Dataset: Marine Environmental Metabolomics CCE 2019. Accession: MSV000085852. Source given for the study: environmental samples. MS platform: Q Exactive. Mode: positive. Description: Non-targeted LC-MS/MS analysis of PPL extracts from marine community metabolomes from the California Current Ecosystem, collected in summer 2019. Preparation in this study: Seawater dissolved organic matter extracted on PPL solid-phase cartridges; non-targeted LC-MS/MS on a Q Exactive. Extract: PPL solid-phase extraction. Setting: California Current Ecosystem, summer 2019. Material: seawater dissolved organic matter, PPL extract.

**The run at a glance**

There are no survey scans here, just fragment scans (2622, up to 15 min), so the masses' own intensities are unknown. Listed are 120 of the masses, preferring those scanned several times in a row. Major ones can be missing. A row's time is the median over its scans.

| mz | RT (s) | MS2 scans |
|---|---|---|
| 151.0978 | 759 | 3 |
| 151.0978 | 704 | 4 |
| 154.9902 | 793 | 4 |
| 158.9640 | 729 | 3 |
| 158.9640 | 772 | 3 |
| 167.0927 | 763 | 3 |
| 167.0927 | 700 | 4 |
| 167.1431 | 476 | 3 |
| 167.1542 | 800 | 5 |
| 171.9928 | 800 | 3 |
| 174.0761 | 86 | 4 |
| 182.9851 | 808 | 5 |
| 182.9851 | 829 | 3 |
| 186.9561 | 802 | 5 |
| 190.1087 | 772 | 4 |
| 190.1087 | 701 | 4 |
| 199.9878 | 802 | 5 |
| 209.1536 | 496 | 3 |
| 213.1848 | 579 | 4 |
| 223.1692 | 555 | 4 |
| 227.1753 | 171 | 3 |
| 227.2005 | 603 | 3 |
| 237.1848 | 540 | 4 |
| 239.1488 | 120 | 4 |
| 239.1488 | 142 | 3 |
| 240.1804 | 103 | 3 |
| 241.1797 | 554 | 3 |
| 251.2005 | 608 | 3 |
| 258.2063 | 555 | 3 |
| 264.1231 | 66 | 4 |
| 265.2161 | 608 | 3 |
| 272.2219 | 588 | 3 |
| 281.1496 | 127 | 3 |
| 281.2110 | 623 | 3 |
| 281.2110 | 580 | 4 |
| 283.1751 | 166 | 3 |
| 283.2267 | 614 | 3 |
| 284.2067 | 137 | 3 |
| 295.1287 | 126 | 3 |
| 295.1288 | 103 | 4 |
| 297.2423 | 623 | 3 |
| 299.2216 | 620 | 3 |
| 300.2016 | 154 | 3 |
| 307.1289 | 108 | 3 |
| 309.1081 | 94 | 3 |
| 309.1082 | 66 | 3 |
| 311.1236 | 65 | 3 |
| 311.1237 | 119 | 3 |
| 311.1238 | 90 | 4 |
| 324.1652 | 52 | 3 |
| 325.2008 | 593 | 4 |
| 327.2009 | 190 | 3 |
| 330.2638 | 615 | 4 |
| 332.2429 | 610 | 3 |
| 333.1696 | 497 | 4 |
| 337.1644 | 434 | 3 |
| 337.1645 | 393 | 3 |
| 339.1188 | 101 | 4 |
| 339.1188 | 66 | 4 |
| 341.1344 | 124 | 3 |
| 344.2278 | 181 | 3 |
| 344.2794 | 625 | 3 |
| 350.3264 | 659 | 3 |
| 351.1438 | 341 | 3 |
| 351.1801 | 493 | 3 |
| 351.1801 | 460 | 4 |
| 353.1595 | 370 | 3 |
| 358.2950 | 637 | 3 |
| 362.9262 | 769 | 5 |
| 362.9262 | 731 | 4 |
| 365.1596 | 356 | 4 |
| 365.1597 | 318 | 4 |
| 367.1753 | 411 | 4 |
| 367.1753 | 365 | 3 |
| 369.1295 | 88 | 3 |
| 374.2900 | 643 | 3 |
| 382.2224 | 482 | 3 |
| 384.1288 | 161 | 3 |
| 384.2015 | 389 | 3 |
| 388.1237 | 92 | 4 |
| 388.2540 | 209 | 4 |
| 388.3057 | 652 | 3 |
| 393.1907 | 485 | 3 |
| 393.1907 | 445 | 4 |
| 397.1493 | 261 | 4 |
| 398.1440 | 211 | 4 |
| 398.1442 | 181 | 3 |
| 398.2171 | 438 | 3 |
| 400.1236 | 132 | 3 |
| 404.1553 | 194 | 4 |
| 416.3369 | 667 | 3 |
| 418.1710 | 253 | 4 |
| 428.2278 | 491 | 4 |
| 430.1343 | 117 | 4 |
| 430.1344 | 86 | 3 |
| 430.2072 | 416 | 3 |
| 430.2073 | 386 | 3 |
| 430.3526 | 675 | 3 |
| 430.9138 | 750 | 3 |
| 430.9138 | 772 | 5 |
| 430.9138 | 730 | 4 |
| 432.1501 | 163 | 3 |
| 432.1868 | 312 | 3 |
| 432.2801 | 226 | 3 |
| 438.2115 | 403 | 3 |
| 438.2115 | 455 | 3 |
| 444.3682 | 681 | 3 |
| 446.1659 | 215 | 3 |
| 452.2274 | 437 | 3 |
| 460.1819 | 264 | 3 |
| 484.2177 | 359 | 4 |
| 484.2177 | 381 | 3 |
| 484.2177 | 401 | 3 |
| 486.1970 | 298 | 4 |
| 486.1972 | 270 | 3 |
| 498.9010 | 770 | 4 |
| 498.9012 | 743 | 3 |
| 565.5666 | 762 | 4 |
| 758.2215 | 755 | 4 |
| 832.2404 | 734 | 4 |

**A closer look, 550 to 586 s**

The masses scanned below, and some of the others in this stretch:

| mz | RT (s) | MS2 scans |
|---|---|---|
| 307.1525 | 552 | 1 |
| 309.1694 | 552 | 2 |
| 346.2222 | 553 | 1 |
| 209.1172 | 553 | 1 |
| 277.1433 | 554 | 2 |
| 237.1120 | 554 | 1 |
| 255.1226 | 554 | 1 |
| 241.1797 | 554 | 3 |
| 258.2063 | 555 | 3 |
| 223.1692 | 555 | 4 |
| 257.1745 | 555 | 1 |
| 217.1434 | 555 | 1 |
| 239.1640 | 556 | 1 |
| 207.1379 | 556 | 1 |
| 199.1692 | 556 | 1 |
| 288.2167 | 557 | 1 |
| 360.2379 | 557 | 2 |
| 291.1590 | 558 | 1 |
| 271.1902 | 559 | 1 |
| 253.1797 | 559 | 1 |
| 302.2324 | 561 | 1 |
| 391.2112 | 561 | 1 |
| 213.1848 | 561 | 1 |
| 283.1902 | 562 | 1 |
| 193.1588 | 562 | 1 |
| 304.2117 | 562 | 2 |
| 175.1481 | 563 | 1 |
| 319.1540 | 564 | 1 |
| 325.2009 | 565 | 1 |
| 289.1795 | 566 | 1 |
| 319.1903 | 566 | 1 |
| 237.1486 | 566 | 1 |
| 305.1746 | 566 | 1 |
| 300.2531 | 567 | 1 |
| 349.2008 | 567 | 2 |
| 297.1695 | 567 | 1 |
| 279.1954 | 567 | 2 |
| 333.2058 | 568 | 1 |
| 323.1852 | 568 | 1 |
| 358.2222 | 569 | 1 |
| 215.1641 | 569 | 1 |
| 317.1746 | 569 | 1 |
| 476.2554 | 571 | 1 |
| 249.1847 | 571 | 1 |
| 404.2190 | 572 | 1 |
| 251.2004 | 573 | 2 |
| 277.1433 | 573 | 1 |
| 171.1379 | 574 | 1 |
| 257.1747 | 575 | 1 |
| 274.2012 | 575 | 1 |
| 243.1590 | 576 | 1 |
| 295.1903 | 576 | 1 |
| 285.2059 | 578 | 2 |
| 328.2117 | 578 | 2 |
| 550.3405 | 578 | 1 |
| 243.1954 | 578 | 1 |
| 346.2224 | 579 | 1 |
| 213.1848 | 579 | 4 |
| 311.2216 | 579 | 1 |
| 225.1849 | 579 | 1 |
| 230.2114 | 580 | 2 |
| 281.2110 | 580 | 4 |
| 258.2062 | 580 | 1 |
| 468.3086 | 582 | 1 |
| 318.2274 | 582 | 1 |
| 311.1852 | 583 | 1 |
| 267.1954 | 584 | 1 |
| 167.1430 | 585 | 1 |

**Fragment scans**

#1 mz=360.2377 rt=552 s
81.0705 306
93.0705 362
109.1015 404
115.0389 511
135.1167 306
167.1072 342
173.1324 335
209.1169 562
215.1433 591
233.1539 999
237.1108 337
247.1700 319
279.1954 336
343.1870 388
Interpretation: C18H34NO6+; most likely C18H30O6 as [M+NH4]+. No structure assigned.
Peaks:
  247.1700 = C16H23O2+
  233.1539 = C15H21O2+
  215.1433 = C15H19O+
  173.1324 = C13H17+
  167.1072 = C10H15O2+
  135.1167 = C10H15+
  115.0389 = C5H7O3+
  109.1015 = C8H13+
  93.0705 = C7H9+
  81.0705 = C6H9+

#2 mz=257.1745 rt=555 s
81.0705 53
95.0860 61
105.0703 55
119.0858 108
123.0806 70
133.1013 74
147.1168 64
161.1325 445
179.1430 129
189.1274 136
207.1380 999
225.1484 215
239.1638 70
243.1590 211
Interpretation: Tentatively the lipid FA 13:2;O2 methyl ester (C14H24O4, [M+H]+).
Peaks:
  243.1590 = C13H23O4+ (CH2 lost)
  225.1484 = C13H21O3+ (CH4O lost)
  207.1380 = C13H19O2+
  189.1274 = C13H17O+
  179.1430 = C12H19O+ (C2H6O3 lost)
  161.1325 = C12H17+
  147.1168 = C11H15+
  133.1013 = C10H13+
  123.0806 = C8H11O+
  119.0858 = C9H11+
  105.0703 = C8H9+
  95.0860 = C7H11+
  81.0705 = C6H9+

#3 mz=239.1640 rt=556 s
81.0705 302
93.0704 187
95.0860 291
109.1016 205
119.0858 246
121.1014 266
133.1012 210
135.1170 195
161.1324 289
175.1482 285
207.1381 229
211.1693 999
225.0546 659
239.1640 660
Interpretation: Elutes with scan 2, and the two masses fit one molecule, C14H24O4, as [M+H]+ there and [M+H-H2O]+ here. The ion is then C14H23O3+.
Peaks:
  239.1640 = C14H23O3+ (precursor)
  211.1693 = C13H23O2+ (CO lost)
  207.1381 = C13H19O2+ (CH4O lost)
  175.1482 = C13H19+ (CH2O2 + H2O lost)
  161.1324 = C12H17+ (C2H6O3 lost)
  135.1170 = C10H15+
  133.1012 = C10H13+
  121.1014 = C9H13+
  119.0858 = C9H11+
  109.1016 = C8H13+
  95.0860 = C7H11+
  93.0704 = C7H9+
  81.0705 = C6H9+

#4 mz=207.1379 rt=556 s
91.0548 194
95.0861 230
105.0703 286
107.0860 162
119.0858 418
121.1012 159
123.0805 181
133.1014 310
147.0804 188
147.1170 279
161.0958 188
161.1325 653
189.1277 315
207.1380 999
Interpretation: The ion is C13H19O2+.
Peaks:
  207.1380 = C13H19O2+ (precursor)
  189.1277 = C13H17O+ (H2O lost)
  161.1325 = C12H17+ (CH2O2 lost)
  161.0958 = C11H13O+ (C2H6O lost)
  147.1170 = C11H15+ (C2H4O2 lost)
  147.0804 = C10H11O+ (C3H8O lost)
  133.1014 = C10H13+ (C3H6O2 lost)
  123.0805 = C8H11O+ (C5H8O lost)
  121.1012 = C9H13+ (C4H6O2 lost)
  119.0858 = C9H11+ (C4H8O2 lost)
  107.0860 = C8H11+
  105.0703 = C8H9+
  95.0861 = C7H11+
  91.0548 = C7H7+

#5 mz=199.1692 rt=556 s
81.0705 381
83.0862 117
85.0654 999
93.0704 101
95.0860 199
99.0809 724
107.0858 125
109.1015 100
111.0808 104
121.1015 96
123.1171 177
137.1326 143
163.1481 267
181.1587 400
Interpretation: The ion is C12H23O2+.
Peaks:
  181.1587 = C12H21O+ (H2O lost)
  163.1481 = C12H19+ (2 H2O lost)
  137.1326 = C10H17+ (C2H6O2 lost)
  123.1171 = C9H15+ (C3H8O2 lost)
  121.1015 = C9H13+
  111.0808 = C7H11O+ (C5H12O lost)
  109.1015 = C8H13+ (C4H10O2 lost)
  107.0858 = C8H11+
  99.0809 = C6H11O+
  95.0860 = C7H11+
  93.0704 = C7H9+
  85.0654 = C5H9O+
  83.0862 = C6H11+
  81.0705 = C6H9+

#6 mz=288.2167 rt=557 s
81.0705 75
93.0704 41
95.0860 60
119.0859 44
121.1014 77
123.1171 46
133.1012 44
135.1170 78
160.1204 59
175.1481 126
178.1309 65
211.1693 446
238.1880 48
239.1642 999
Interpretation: C15H30NO4+; most likely C15H26O4 as [M+NH4]+. No structure assigned.
Peaks:
  239.1642 = C14H23O3+
  211.1693 = C13H23O2+ (C2H7NO2 lost)
  175.1481 = C13H19+
  135.1170 = C10H15+
  133.1012 = C10H13+
  123.1171 = C9H15+
  121.1014 = C9H13+
  119.0859 = C9H11+
  95.0860 = C7H11+
  93.0704 = C7H9+
  81.0705 = C6H9+

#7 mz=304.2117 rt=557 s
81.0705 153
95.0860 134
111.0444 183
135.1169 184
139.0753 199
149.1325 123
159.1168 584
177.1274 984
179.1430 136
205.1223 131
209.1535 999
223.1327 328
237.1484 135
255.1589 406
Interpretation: C15H30NO5+; most likely C15H26O5 as [M+NH4]+. No structure assigned.
Peaks:
  223.1327 = C13H19O3+
  209.1535 = C13H21O2+
  205.1223 = C13H17O2+
  179.1430 = C12H19O+
  177.1274 = C12H17O+
  159.1168 = C12H15+
  149.1325 = C11H17+
  139.0753 = C8H11O2+
  135.1169 = C10H15+
  111.0444 = C6H7O2+
  95.0860 = C7H11+
  81.0705 = C6H9+

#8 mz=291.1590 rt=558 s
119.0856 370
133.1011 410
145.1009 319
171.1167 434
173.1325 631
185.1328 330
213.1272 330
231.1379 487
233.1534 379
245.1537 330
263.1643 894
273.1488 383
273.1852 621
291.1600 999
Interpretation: The ion is C17H23O4+.
Peaks:
  291.1600 = C17H23O4+ (precursor)
  273.1488 = C17H21O3+ (H2O lost)
  263.1643 = C16H23O3+ (CO lost)
  245.1537 = C16H21O2+ (CH2O2 lost)
  231.1379 = C15H19O2+ (C2H4O2 lost)
  213.1272 = C15H17O+ (C2H6O3 lost)
  185.1328 = C14H17+
  173.1325 = C13H17+
  171.1167 = C13H15+
  145.1009 = C11H13+
  133.1011 = C10H13+
  119.0856 = C9H11+

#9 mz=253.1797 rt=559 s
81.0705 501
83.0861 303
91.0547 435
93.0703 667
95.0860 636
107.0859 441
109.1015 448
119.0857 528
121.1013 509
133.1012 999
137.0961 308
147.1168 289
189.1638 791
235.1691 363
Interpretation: Comes out with scan 6, and the two masses fit one molecule, C15H26O4, as [M+NH4]+ there and [M+H-H2O]+ here. That would make the ion C15H25O3+.
Peaks:
  189.1638 = C14H21+ (CH2O2 + H2O lost)
  147.1168 = C11H15+
  137.0961 = C9H13O+
  133.1012 = C10H13+
  121.1013 = C9H13+
  119.0857 = C9H11+
  109.1015 = C8H13+
  107.0859 = C8H11+
  95.0860 = C7H11+
  93.0703 = C7H9+
  91.0547 = C7H7+
  83.0861 = C6H11+
  81.0705 = C6H9+

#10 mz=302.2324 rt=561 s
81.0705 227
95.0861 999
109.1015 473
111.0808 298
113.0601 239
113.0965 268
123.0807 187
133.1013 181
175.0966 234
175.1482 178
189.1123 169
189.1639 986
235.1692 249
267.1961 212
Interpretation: C16H32NO4+; most likely C16H28O4 as [M+NH4]+. No structure assigned.
Peaks:
  267.1961 = C16H27O3+ (H2O + NH3 lost)
  235.1692 = C15H23O2+
  189.1639 = C14H21+
  189.1123 = C9H17O4+
  175.1482 = C13H19+
  175.0966 = C8H15O4+
  133.1013 = C10H13+
  123.0807 = C8H11O+
  113.0965 = C7H13O+
  113.0601 = C6H9O2+
  111.0808 = C7H11O+
  109.1015 = C8H13+
  95.0861 = C7H11+
  81.0705 = C6H9+

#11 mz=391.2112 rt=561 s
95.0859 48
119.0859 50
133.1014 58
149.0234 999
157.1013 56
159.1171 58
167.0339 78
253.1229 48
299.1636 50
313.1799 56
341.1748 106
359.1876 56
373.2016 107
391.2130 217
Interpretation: The ion is C22H31O6+.
Peaks:
  391.2130 = C22H31O6+ (precursor)
  373.2016 = C22H29O5+ (H2O lost)
  359.1876 = C21H27O5+ (CH4O lost)
  167.0339 = C8H7O4+
  159.1171 = C12H15+
  157.1013 = C12H13+
  149.0234 = C8H5O3+
  133.1014 = C10H13+
  119.0859 = C9H11+
  95.0859 = C7H11+

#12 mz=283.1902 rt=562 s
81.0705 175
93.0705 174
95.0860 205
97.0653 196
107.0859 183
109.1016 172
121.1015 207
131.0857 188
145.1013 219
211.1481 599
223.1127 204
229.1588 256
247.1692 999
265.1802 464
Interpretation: The ion is C16H27O4+.
Peaks:
  265.1802 = C16H25O3+ (H2O lost)
  247.1692 = C16H23O2+ (2 H2O lost)
  229.1588 = C16H21O+ (3 H2O lost)
  211.1481 = C16H19+
  145.1013 = C11H13+
  131.0857 = C10H11+
  121.1015 = C9H13+
  109.1016 = C8H13+
  107.0859 = C8H11+
  97.0653 = C6H9O+
  95.0860 = C7H11+
  93.0705 = C7H9+
  81.0705 = C6H9+

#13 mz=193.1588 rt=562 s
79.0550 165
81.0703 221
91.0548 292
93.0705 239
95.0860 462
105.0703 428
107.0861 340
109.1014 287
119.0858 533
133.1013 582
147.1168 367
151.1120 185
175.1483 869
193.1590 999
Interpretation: The ion is C13H21O+.
Peaks:
  193.1590 = C13H21O+ (precursor)
  175.1483 = C13H19+ (H2O lost)
  151.1120 = C10H15O+ (C3H6 lost)
  147.1168 = C11H15+ (C2H6O lost)
  133.1013 = C10H13+ (C3H8O lost)
  119.0858 = C9H11+ (C4H10O lost)
  109.1014 = C8H13+ (C5H8O lost)
  107.0861 = C8H11+ (C5H10O lost)
  105.0703 = C8H9+ (C5H12O lost)
  95.0860 = C7H11+ (C6H10O lost)
  93.0705 = C7H9+
  91.0548 = C7H7+
  81.0703 = C6H9+
  79.0550 = C6H7+

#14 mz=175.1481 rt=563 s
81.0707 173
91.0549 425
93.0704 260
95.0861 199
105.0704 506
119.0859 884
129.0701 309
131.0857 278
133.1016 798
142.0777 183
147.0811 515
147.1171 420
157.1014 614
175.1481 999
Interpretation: The ion is C13H19+.
Peaks:
  175.1481 = C13H19+ (precursor)
  147.1171 = C11H15+ (C2H4 lost)
  133.1016 = C10H13+ (C3H6 lost)
  131.0857 = C10H11+ (C3H8 lost)
  119.0859 = C9H11+ (C4H8 lost)
  105.0704 = C8H9+ (C5H10 lost)
  95.0861 = C7H11+ (C6H8 lost)
  93.0704 = C7H9+ (C6H10 lost)
  91.0549 = C7H7+ (C6H12 lost)
  81.0707 = C6H9+ (C7H10 lost)

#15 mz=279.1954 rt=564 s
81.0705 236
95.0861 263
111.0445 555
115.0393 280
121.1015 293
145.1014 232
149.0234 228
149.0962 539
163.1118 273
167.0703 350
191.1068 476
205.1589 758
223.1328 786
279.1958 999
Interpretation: The ion is C17H27O3+.
Peaks:
  279.1958 = C17H27O3+ (precursor)
  223.1328 = C13H19O3+ (C4H8 lost)
  205.1589 = C14H21O+ (C3H6O2 lost)
  191.1068 = C12H15O2+ (C5H12O lost)
  167.0703 = C9H11O3+
  163.1118 = C11H15O+
  149.0962 = C10H13O+
  145.1014 = C11H13+
  121.1015 = C9H13+
  115.0393 = C5H7O3+
  111.0445 = C6H7O2+
  95.0861 = C7H11+
  81.0705 = C6H9+

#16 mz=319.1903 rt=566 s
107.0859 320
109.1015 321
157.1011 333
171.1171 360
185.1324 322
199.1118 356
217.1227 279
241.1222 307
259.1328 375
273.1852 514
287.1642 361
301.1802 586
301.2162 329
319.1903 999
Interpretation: The ion is C19H27O4+.
Peaks:
  319.1903 = C19H27O4+ (precursor)
  301.1802 = C19H25O3+ (H2O lost)
  273.1852 = C18H25O2+ (CH2O2 lost)
  217.1227 = C14H17O2+
  199.1118 = C14H15O+
  185.1324 = C14H17+
  171.1171 = C13H15+
  157.1011 = C12H13+
  109.1015 = C8H13+
  107.0859 = C8H11+

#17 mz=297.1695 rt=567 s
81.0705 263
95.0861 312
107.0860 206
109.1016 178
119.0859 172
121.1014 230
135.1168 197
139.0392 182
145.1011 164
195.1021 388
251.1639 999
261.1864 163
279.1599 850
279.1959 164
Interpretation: The ion is C16H25O5+.
Peaks:
  279.1599 = C16H23O4+ (H2O lost)
  195.1021 = C11H15O3+
  145.1011 = C11H13+
  139.0392 = C7H7O3+
  135.1168 = C10H15+
  121.1014 = C9H13+
  119.0859 = C9H11+
  109.1016 = C8H13+
  107.0860 = C8H11+
  95.0861 = C7H11+
  81.0705 = C6H9+

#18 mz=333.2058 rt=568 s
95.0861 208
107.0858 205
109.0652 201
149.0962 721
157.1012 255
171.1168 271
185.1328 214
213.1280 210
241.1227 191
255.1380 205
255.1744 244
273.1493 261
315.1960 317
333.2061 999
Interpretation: The ion is C20H29O4+.
Peaks:
  333.2061 = C20H29O4+ (precursor)
  315.1960 = C20H27O3+ (H2O lost)
  273.1493 = C17H21O3+ (C3H8O lost)
  255.1744 = C18H23O+ (C2H6O3 lost)
  255.1380 = C17H19O2+
  213.1280 = C15H17O+
  185.1328 = C14H17+
  171.1168 = C13H15+
  157.1012 = C12H13+
  149.0962 = C10H13O+
  109.0652 = C7H9O+
  107.0858 = C8H11+
  95.0861 = C7H11+

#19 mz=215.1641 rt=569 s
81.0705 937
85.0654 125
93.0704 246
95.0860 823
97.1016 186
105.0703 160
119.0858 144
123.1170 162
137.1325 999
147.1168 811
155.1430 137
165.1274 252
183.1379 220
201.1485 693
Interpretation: C12H23O3+; most likely C12H22O3 as [M+H]+. No structure assigned.
Peaks:
  201.1485 = C11H21O3+ (CH2 lost)
  183.1379 = C11H19O2+ (CH4O lost)
  165.1274 = C11H17O+
  155.1430 = C10H19O+ (C2H4O2 lost)
  147.1168 = C11H15+
  137.1325 = C10H17+ (C2H6O3 lost)
  123.1170 = C9H15+ (C3H8O3 lost)
  119.0858 = C9H11+
  105.0703 = C8H9+
  97.1016 = C7H13+
  95.0860 = C7H11+
  93.0704 = C7H9+
  85.0654 = C5H9O+
  81.0705 = C6H9+

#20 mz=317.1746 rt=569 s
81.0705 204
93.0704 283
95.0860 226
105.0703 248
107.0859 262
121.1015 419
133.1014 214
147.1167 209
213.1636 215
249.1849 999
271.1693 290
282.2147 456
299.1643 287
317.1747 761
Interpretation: The ion is C19H25O4+.
Peaks:
  317.1747 = C19H25O4+ (precursor)
  299.1643 = C19H23O3+ (H2O lost)
  271.1693 = C18H23O2+ (CH2O2 lost)
  213.1636 = C16H21+
  147.1167 = C11H15+
  133.1014 = C10H13+
  121.1015 = C9H13+
  107.0859 = C8H11+
  105.0703 = C8H9+
  95.0860 = C7H11+
  93.0704 = C7H9+
  81.0705 = C6H9+

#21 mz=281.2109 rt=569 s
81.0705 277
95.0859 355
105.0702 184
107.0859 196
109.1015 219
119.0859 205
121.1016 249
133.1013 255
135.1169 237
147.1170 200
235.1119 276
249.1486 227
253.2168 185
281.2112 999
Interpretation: The ion is C17H29O3+.
Peaks:
  281.2112 = C17H29O3+ (precursor)
  253.2168 = C16H29O2+ (CO lost)
  147.1170 = C11H15+
  135.1169 = C10H15+
  133.1013 = C10H13+
  121.1016 = C9H13+
  119.0859 = C9H11+
  109.1015 = C8H13+
  107.0859 = C8H11+
  105.0702 = C8H9+
  95.0859 = C7H11+
  81.0705 = C6H9+

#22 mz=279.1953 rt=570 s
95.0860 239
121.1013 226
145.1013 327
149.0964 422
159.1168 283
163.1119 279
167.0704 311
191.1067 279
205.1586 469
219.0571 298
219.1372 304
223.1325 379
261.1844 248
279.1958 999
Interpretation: The ion is C17H27O3+.
Peaks:
  279.1958 = C17H27O3+ (precursor)
  205.1586 = C14H21O+ (C3H6O2 lost)
  191.1067 = C12H15O2+ (C5H12O lost)
  167.0704 = C9H11O3+
  163.1119 = C11H15O+
  159.1168 = C12H15+
  149.0964 = C10H13O+
  145.1013 = C11H13+
  121.1013 = C9H13+
  95.0860 = C7H11+

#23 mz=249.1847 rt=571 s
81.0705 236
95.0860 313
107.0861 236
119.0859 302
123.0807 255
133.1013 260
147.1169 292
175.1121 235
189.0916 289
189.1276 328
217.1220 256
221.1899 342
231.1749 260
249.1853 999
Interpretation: The ion is C16H25O2+.
Peaks:
  249.1853 = C16H25O2+ (precursor)
  231.1749 = C16H23O+ (H2O lost)
  221.1899 = C15H25O+ (CO lost)
  189.1276 = C13H17O+ (C3H8O lost)
  175.1121 = C12H15O+ (C4H10O lost)
  147.1169 = C11H15+
  133.1013 = C10H13+
  123.0807 = C8H11O+
  119.0859 = C9H11+
  107.0861 = C8H11+
  95.0860 = C7H11+
  81.0705 = C6H9+

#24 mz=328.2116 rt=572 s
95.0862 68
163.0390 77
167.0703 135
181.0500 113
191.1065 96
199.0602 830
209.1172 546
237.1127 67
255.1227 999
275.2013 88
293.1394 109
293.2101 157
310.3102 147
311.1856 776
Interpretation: C17H30NO5+; most likely C17H26O5 as [M+NH4]+. No structure assigned.
Peaks:
  311.1856 = C17H27O5+ (NH3 lost)
  255.1227 = C13H19O5+ (C4H11N lost)
  209.1172 = C12H17O3+
  199.0602 = C9H11O5+
  167.0703 = C9H11O3+
  163.0390 = C9H7O3+
  95.0862 = C7H11+

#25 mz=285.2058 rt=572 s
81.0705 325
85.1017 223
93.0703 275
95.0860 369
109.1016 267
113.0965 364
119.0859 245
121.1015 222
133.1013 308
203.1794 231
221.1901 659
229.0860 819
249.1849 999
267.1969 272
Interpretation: The ion is C16H29O4+.
Peaks:
  267.1969 = C16H27O3+ (H2O lost)
  249.1849 = C16H25O2+ (2 H2O lost)
  221.1901 = C15H25O+ (CH2O2 + H2O lost)
  203.1794 = C15H23+
  133.1013 = C10H13+
  121.1015 = C9H13+
  119.0859 = C9H11+
  113.0965 = C7H13O+
  109.1016 = C8H13+
  95.0860 = C7H11+
  93.0703 = C7H9+
  85.1017 = C6H13+
  81.0705 = C6H9+

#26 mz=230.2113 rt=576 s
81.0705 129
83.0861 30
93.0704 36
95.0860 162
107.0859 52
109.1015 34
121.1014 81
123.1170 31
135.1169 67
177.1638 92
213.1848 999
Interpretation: C13H28NO2+; most likely C13H24O2 as [M+NH4]+. No structure assigned. Class: Organooxygen compounds.
Peaks:
  213.1848 = C13H25O2+ (NH3 lost)
  177.1638 = C13H21+ (2 H2O + NH3 lost)
  135.1169 = C10H15+
  121.1014 = C9H13+
  107.0859 = C8H11+
  95.0860 = C7H11+
  81.0705 = C6H9+
Ranked candidates for C13H24O2 [M+NH4]+:
  0.08 11-methyldodecane-2,10-dione, CC(=O)CCCCCCCC(=O)C(C)C
  0.05 tridecane-2,12-dione, CC(=O)CCCCCCCCCC(C)=O
  0.87 something else

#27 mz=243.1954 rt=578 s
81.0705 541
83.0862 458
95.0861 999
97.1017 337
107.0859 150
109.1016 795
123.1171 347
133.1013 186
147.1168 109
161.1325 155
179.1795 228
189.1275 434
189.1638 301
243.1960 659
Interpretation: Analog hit: Brassylic acid | O=C(O)CCCCCCCCCCCC(=O)O | [M+H-H2O]+ | delta +16.0313 | +CH4. That gives C14H27O3+. Treat the relationship as a lead only.
Peaks:
  243.1960 = C14H27O3+ (precursor)
  189.1638 = C14H21+ (3 H2O lost)
  179.1795 = C13H23+ (CH2O2 + H2O lost)
  161.1325 = C12H17+
  147.1168 = C11H15+
  133.1013 = C10H13+
  123.1171 = C9H15+
  109.1016 = C8H13+
  107.0859 = C8H11+
  97.1017 = C7H13+
  95.0861 = C7H11+
  83.0862 = C6H11+
  81.0705 = C6H9+

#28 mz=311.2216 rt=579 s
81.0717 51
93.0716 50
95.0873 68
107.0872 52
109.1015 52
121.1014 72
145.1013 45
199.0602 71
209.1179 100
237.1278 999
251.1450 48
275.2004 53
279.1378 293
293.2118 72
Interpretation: Best ion formula, uncertain: C18H31O4+. Much of the strong signal is not assigned to this ion.

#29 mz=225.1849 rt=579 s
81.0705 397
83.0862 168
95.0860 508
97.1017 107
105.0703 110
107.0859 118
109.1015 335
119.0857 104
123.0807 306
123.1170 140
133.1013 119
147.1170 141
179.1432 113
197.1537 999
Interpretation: The ion is C14H25O2+.
Peaks:
  197.1537 = C12H21O2+ (C2H4 lost)
  179.1432 = C12H19O+ (C2H6O lost)
  147.1170 = C11H15+
  123.1170 = C9H15+
  123.0807 = C8H11O+
  119.0857 = C9H11+
  109.1015 = C8H13+
  107.0859 = C8H11+
  105.0703 = C8H9+
  97.1017 = C7H13+
  95.0860 = C7H11+
  83.0862 = C6H11+
  81.0705 = C6H9+

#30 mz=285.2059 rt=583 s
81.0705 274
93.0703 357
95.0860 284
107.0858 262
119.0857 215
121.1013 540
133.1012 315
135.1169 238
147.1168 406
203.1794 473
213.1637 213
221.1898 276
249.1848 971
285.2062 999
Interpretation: The ion is C16H29O4+.
Peaks:
  285.2062 = C16H29O4+ (precursor)
  221.1898 = C15H25O+ (CH2O2 + H2O lost)
  213.1637 = C16H21+
  203.1794 = C15H23+
  147.1168 = C11H15+
  135.1169 = C10H15+
  133.1012 = C10H13+
  121.1013 = C9H13+
  119.0857 = C9H11+
  107.0858 = C8H11+
  95.0860 = C7H11+
  93.0703 = C7H9+
  81.0705 = C6H9+

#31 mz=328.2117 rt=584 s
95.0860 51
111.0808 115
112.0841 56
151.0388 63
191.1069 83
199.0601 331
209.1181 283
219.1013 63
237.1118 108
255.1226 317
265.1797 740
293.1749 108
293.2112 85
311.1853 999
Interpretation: C17H30NO5+; most likely C17H26O5 as [M+NH4]+. No structure assigned.

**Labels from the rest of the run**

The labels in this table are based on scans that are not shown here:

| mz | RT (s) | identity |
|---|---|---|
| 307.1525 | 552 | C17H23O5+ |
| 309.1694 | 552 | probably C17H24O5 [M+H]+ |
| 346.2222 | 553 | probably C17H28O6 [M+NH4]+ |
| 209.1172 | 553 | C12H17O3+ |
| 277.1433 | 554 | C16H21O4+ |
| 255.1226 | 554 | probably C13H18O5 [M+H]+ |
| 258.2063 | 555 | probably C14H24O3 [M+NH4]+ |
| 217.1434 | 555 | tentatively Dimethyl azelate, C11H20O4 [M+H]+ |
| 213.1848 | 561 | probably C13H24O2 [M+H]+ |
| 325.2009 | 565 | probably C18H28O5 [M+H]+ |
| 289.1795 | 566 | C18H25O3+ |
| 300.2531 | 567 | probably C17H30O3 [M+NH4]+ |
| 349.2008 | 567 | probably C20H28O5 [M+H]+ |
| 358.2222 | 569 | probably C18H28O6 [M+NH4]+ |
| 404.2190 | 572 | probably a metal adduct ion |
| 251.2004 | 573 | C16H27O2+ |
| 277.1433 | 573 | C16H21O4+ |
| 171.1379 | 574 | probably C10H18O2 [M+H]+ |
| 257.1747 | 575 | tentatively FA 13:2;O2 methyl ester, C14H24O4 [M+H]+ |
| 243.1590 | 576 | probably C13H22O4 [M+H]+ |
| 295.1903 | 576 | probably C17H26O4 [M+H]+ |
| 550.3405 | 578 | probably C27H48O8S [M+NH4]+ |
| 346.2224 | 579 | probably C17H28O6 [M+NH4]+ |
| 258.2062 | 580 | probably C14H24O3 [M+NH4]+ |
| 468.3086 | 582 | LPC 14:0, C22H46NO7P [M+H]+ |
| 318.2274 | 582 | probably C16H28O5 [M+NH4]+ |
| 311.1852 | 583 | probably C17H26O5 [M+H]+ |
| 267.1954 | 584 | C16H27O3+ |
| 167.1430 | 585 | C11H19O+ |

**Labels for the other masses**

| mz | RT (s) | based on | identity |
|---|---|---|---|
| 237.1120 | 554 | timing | probably [M+H-H2O]+ of the molecule that gives 255.1226 (C13H18O5) |
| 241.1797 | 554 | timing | probably [M+H]+ of the molecule that gives 258.2063 (C14H24O3) |
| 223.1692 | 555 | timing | probably [M+H-H2O]+ of the molecule that gives 258.2063 (C14H24O3) |
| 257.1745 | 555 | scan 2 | tentatively FA 13:2;O2 methyl ester, C14H24O4 [M+H]+ |
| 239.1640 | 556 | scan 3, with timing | probably [M+H-H2O]+ of the molecule that gives 257.1745 (tentatively FA 13:2;O2 methyl ester) |
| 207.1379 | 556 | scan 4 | C13H19O2+ |
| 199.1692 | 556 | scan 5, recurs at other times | C12H23O2+ (perhaps background, or a peak's tail) |
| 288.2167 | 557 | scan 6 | probably C15H26O4 [M+NH4]+ |
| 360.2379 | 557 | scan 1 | probably C18H30O6 [M+NH4]+ |
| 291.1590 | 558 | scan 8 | C17H23O4+ |
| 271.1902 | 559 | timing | probably [M+H]+ of the molecule that gives 288.2167 (C15H26O4) |
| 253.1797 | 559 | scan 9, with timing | probably [M+H-H2O]+ of the molecule that gives 288.2167 (C15H26O4) |
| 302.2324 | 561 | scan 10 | probably C16H28O4 [M+NH4]+ |
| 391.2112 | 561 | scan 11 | C22H31O6+ |
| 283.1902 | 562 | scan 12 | C16H27O4+ |
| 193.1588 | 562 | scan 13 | C13H21O+ |
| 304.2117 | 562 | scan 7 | probably C15H26O5 [M+NH4]+ |
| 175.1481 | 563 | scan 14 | C13H19+ |
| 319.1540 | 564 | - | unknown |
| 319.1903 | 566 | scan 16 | C19H27O4+ |
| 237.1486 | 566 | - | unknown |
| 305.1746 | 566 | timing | probably [M+H-2H2O]+ of the molecule that gives 358.2222 (C18H28O6) |
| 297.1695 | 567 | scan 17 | C16H25O5+ |
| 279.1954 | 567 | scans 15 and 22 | C17H27O3+ |
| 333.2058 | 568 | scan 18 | C20H29O4+ |
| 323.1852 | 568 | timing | probably [M+H-H2O]+ of the molecule that gives 358.2222 (C18H28O6) |
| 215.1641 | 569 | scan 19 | probably C12H22O3 [M+H]+ |
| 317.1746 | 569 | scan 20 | C19H25O4+ |
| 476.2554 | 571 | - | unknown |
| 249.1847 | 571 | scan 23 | C16H25O2+ |
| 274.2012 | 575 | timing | probably [M+NH4]+ of the molecule that gives 257.1747 (tentatively FA 13:2;O2 methyl ester) |
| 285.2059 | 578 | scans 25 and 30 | C16H29O4+ |
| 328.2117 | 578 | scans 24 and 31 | probably C17H26O5 [M+NH4]+ |
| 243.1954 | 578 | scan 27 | C14H27O3+ |
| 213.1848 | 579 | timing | probably [M+H]+ of the molecule that gives 230.2114 (C13H24O2) |
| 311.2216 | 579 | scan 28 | tentatively C18H31O4+ (the spectrum may be mixed) |
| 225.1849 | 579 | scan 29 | C14H25O2+ |
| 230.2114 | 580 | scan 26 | probably C13H24O2 [M+NH4]+ |
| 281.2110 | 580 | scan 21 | C17H29O3+ |

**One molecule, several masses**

- At 554 s, 2 masses probably come from one molecule, C13H18O5: 255.1226 [M+H]+ and 237.1120 [M+H-H2O]+.
- At 555 s, 3 masses probably come from one molecule, C14H24O3: 258.2063 [M+NH4]+, 241.1797 [M+H]+ and 223.1692 [M+H-H2O]+.
- At 555 s, 2 masses probably come from one molecule, tentatively FA 13:2;O2 methyl ester (C14H24O4): 257.1745 [M+H]+ and 239.1640 [M+H-H2O]+.
- At 557 s, 3 masses probably come from one molecule, C15H26O4: 288.2167 [M+NH4]+, 271.1902 [M+H]+ and 253.1797 [M+H-H2O]+.
- At 569 s, 3 masses probably come from one molecule, C18H28O6: 358.2222 [M+NH4]+, 323.1852 [M+H-H2O]+ and 305.1746 [M+H-2H2O]+.
- At 575 s, 2 masses probably come from one molecule, tentatively FA 13:2;O2 methyl ester (C14H24O4): 257.1747 [M+H]+ and 274.2012 [M+NH4]+.
- At 580 s, 2 masses probably come from one molecule, C13H24O2: 230.2114 [M+NH4]+ and 213.1848 [M+H]+.